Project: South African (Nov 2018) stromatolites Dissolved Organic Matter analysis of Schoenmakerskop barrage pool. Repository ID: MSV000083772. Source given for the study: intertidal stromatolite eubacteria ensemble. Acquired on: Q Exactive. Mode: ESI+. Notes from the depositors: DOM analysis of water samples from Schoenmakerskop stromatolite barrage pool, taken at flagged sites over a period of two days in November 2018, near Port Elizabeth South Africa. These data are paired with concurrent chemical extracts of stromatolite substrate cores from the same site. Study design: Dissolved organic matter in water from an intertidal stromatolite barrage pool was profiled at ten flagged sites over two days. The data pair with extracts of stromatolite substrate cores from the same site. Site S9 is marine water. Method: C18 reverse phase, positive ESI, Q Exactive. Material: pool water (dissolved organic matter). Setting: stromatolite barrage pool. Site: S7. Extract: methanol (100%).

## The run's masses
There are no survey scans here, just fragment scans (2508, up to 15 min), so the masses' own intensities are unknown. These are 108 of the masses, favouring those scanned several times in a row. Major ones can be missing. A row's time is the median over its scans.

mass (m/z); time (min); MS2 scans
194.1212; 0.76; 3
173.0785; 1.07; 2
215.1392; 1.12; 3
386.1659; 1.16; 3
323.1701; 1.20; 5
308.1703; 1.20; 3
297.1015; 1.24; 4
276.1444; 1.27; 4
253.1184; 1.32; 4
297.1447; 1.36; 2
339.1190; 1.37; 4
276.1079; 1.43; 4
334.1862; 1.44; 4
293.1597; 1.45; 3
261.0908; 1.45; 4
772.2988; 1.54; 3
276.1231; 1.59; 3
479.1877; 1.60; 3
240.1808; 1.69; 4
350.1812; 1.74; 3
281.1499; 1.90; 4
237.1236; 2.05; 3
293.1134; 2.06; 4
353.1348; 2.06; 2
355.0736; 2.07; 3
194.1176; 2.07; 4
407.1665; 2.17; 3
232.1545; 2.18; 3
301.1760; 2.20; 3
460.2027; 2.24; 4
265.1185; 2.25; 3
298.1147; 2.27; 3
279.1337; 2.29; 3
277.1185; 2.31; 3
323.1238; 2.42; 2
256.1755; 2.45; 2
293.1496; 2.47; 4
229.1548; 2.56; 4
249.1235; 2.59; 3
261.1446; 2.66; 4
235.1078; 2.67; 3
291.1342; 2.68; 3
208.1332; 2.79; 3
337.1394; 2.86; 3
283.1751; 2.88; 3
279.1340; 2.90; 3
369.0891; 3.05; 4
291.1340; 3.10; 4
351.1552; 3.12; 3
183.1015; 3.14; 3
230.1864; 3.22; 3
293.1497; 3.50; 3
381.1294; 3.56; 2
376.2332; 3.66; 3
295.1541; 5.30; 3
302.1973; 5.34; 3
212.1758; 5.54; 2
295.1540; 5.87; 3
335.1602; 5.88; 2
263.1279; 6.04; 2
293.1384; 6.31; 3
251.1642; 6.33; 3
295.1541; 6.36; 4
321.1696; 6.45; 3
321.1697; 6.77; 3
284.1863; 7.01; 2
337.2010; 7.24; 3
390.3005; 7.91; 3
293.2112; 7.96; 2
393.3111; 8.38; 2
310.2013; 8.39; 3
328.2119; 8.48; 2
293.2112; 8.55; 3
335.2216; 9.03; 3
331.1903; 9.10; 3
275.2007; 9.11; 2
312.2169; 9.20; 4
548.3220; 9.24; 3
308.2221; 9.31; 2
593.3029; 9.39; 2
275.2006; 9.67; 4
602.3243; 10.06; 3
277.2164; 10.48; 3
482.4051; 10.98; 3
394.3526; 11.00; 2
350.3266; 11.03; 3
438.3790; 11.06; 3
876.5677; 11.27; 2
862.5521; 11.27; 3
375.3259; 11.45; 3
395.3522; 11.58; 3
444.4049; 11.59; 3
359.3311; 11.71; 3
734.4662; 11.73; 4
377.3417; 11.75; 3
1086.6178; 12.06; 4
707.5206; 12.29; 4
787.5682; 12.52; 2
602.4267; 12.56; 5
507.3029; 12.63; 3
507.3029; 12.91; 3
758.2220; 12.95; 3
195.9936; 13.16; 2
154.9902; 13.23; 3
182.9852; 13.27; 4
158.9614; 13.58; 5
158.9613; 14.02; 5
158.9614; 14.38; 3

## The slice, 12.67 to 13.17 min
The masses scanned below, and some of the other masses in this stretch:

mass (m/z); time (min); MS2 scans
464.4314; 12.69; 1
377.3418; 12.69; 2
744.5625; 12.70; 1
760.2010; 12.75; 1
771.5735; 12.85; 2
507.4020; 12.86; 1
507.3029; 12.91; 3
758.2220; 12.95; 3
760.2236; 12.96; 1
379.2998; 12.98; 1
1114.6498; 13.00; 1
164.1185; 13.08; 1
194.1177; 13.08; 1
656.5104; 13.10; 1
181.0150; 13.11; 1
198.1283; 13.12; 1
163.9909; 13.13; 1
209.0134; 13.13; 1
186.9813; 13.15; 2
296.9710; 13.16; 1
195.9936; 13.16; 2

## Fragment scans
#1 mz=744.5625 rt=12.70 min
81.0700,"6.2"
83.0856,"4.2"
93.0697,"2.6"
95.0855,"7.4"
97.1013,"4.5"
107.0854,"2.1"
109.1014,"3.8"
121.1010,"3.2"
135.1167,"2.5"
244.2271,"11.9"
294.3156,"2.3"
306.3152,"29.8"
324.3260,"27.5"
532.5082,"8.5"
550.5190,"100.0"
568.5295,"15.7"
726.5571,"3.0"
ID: Ion C41H78NO10+, likely [M+H]+ of C41H77NO10; structure open. Likely class: Sphingolipids.
Peak assignments: m/z 81.0700 C6H9+ | m/z 83.0856 C6H11+ | m/z 95.0855 C7H11+ | m/z 97.1013 C7H13+ | m/z 244.2271 C14H30NO2+ | m/z 306.3152 C21H40N+ | m/z 324.3260 C21H42NO+ | m/z 532.5082 C35H66NO2+ | m/z 550.5190 C35H68NO3+ | m/z 568.5295 C35H70NO4+
Ranked candidates for C41H77NO10 [M+H]+: CCCCCCCCCCCCC(O)C(=O)NC(COC1OC(C(=O)O)C(O)C(O)C1O)C(O)CCCCCCCCCC1CC1CCCCCC (0.50) | none of these (0.50)

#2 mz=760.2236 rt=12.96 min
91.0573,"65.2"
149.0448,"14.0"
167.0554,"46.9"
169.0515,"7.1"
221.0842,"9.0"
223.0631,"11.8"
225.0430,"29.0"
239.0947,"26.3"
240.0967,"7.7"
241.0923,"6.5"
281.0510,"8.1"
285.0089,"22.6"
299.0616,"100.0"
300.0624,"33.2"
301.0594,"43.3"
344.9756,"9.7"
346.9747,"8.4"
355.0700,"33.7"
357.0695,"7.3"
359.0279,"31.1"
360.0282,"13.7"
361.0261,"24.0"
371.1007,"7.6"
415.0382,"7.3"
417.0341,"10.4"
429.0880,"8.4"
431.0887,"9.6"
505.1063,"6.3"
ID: Reads as siloxane background ion.

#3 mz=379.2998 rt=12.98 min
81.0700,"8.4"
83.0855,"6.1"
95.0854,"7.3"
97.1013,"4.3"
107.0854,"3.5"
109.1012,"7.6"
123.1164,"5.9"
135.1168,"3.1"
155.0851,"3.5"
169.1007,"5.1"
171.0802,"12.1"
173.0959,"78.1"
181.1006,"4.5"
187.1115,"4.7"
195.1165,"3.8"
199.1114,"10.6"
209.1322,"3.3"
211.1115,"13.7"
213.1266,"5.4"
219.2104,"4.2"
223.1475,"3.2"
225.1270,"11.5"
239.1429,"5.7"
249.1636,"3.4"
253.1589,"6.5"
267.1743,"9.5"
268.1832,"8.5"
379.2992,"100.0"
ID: Composition C27H39O+; not identified further. Likely class: Steroids and steroid derivatives.
Peak assignments: m/z 81.0700 C6H9+ | m/z 83.0855 C6H11+ | m/z 95.0854 C7H11+ | m/z 97.1013 C7H13+ | m/z 107.0854 C8H11+ | m/z 109.1012 C8H13+ | m/z 123.1164 C9H15+ | m/z 155.0851 C12H11+ | m/z 169.1007 C13H13+ | m/z 171.0802 C12H11O+ | m/z 173.0959 C12H13O+ | m/z 181.1006 C14H13+ | m/z 187.1115 C13H15O+ | m/z 195.1165 C15H15+ | m/z 199.1114 C14H15O+ | m/z 209.1322 C16H17+ | m/z 211.1115 C15H15O+ | m/z 213.1266 C15H17O+ | m/z 219.2104 C16H27+ | m/z 223.1475 C17H19+ | m/z 225.1270 C16H17O+ | m/z 239.1429 C17H19O+ | m/z 249.1636 C19H21+ | m/z 253.1589 C18H21O+ | m/z 267.1743 C19H23O+ | m/z 379.2992 C27H39O+ precursor

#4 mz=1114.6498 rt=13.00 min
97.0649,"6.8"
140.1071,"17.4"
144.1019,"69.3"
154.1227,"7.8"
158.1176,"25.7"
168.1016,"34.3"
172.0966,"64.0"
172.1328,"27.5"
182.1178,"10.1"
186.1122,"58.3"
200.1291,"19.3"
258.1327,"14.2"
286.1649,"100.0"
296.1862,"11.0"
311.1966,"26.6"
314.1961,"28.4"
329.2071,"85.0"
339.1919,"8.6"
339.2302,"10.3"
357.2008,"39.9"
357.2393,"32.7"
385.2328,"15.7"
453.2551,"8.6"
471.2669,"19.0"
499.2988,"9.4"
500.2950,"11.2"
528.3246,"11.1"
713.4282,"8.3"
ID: Ion C53H92N7O18+, likely [M+NH4]+ of C53H88N6O18; structure open. Likely class: Peptidomimetics.
Peak assignments: m/z 97.0649 C6H9O+ | m/z 140.1071 C8H14NO+ | m/z 144.1019 C7H14NO2+ | m/z 154.1227 C9H16NO+ | m/z 158.1176 C8H16NO2+ | m/z 168.1016 C9H14NO2+ | m/z 172.0966 C8H14NO3+ | m/z 172.1328 C9H18NO2+ | m/z 182.1178 C10H16NO2+ | m/z 186.1122 C9H16NO3+ | m/z 258.1327 C12H20NO5+ | m/z 286.1649 C14H24NO5+ | m/z 311.1966 C16H27N2O4+ | m/z 314.1961 C16H28NO5+ | m/z 329.2071 C16H29N2O5+ | m/z 339.2302 C21H29N3O+• | m/z 385.2328 C19H33N2O6+ | m/z 453.2551 C18H37N4O9+ | m/z 713.4282 C30H61N6O13+

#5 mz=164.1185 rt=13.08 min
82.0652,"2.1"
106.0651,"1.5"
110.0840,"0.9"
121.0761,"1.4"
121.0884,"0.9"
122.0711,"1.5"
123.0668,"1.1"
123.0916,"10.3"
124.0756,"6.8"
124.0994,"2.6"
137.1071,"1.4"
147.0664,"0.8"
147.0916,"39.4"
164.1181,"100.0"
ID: Ion C9H14N3+, likely [M+H]+ of C9H13N3; structure open.
Peak assignments: m/z 82.0652 C5H8N+ (loss of C4H6N2) | m/z 147.0916 C9H11N2+ (loss of NH3) | m/z 164.1181 C9H14N3+ precursor

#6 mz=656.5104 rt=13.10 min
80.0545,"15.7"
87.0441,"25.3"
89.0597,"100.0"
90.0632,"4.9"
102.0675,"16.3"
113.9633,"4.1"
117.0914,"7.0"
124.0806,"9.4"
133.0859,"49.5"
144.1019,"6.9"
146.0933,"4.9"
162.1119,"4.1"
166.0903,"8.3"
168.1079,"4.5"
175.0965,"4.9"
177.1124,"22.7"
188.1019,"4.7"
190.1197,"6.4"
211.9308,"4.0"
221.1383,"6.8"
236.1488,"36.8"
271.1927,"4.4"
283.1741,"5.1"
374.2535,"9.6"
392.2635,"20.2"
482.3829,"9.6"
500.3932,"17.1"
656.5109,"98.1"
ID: Ion formula probably C37H70NO8+.
Peak assignments: m/z 87.0441 C4H7O2+ | m/z 117.0914 C6H13O2+ | m/z 144.1019 C7H14NO2+ | m/z 162.1119 C7H16NO3+ | m/z 175.0965 C8H15O4+ | m/z 236.1488 C10H22NO5+ | m/z 283.1741 C12H27O7+ | m/z 374.2535 C19H36NO6+ | m/z 392.2635 C19H38NO7+ | m/z 482.3829 C28H52NO5+ | m/z 500.3932 C28H54NO6+ | m/z 656.5109 C37H70NO8+ precursor

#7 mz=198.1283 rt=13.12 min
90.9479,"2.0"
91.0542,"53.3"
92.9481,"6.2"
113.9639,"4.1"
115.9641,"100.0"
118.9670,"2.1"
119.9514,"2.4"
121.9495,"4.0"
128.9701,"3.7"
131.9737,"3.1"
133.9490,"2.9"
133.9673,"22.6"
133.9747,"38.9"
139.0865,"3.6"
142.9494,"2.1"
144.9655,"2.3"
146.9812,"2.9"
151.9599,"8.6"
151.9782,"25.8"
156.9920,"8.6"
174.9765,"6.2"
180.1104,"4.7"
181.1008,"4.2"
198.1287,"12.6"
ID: Composition C14H16N+; not identified further. Some main peaks are unassigned, so the spectrum may be mixed.

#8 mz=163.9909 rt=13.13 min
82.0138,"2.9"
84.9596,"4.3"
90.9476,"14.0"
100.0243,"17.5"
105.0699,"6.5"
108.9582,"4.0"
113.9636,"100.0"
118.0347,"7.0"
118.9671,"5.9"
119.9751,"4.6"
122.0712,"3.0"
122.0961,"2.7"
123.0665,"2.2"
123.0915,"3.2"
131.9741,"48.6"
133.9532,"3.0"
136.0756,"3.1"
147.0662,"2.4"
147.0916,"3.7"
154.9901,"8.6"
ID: Likely iron adduct ion: FeC5H6N3+.

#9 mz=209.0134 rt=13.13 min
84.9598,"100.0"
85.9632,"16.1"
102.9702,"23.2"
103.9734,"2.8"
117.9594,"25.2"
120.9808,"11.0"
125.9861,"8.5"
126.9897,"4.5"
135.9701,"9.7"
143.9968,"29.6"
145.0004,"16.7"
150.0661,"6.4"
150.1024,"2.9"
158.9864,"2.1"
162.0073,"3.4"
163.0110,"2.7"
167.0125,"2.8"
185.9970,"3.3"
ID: Reads as inorganic or metal-containing ion.

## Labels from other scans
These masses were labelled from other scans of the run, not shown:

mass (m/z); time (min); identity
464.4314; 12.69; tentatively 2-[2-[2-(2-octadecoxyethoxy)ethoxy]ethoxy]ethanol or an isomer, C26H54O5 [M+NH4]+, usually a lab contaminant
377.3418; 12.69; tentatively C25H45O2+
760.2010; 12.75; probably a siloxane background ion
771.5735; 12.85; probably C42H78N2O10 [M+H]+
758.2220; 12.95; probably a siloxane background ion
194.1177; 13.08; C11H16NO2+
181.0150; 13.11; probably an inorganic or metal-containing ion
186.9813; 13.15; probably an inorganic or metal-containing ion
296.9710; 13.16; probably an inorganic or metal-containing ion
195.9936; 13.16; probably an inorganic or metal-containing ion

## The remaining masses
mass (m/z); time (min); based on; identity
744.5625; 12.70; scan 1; probably C41H77NO10 [M+H]+
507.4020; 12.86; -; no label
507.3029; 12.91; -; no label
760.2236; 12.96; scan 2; probably a siloxane background ion
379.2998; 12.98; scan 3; C27H39O+
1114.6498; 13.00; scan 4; probably C53H88N6O18 [M+NH4]+
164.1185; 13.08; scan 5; probably C9H13N3 [M+H]+
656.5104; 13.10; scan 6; tentatively C37H70NO8+
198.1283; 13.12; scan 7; probably C14H16N+ (the spectrum may be mixed)
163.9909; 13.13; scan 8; probably an iron adduct ion
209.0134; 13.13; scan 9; probably an inorganic or metal-containing ion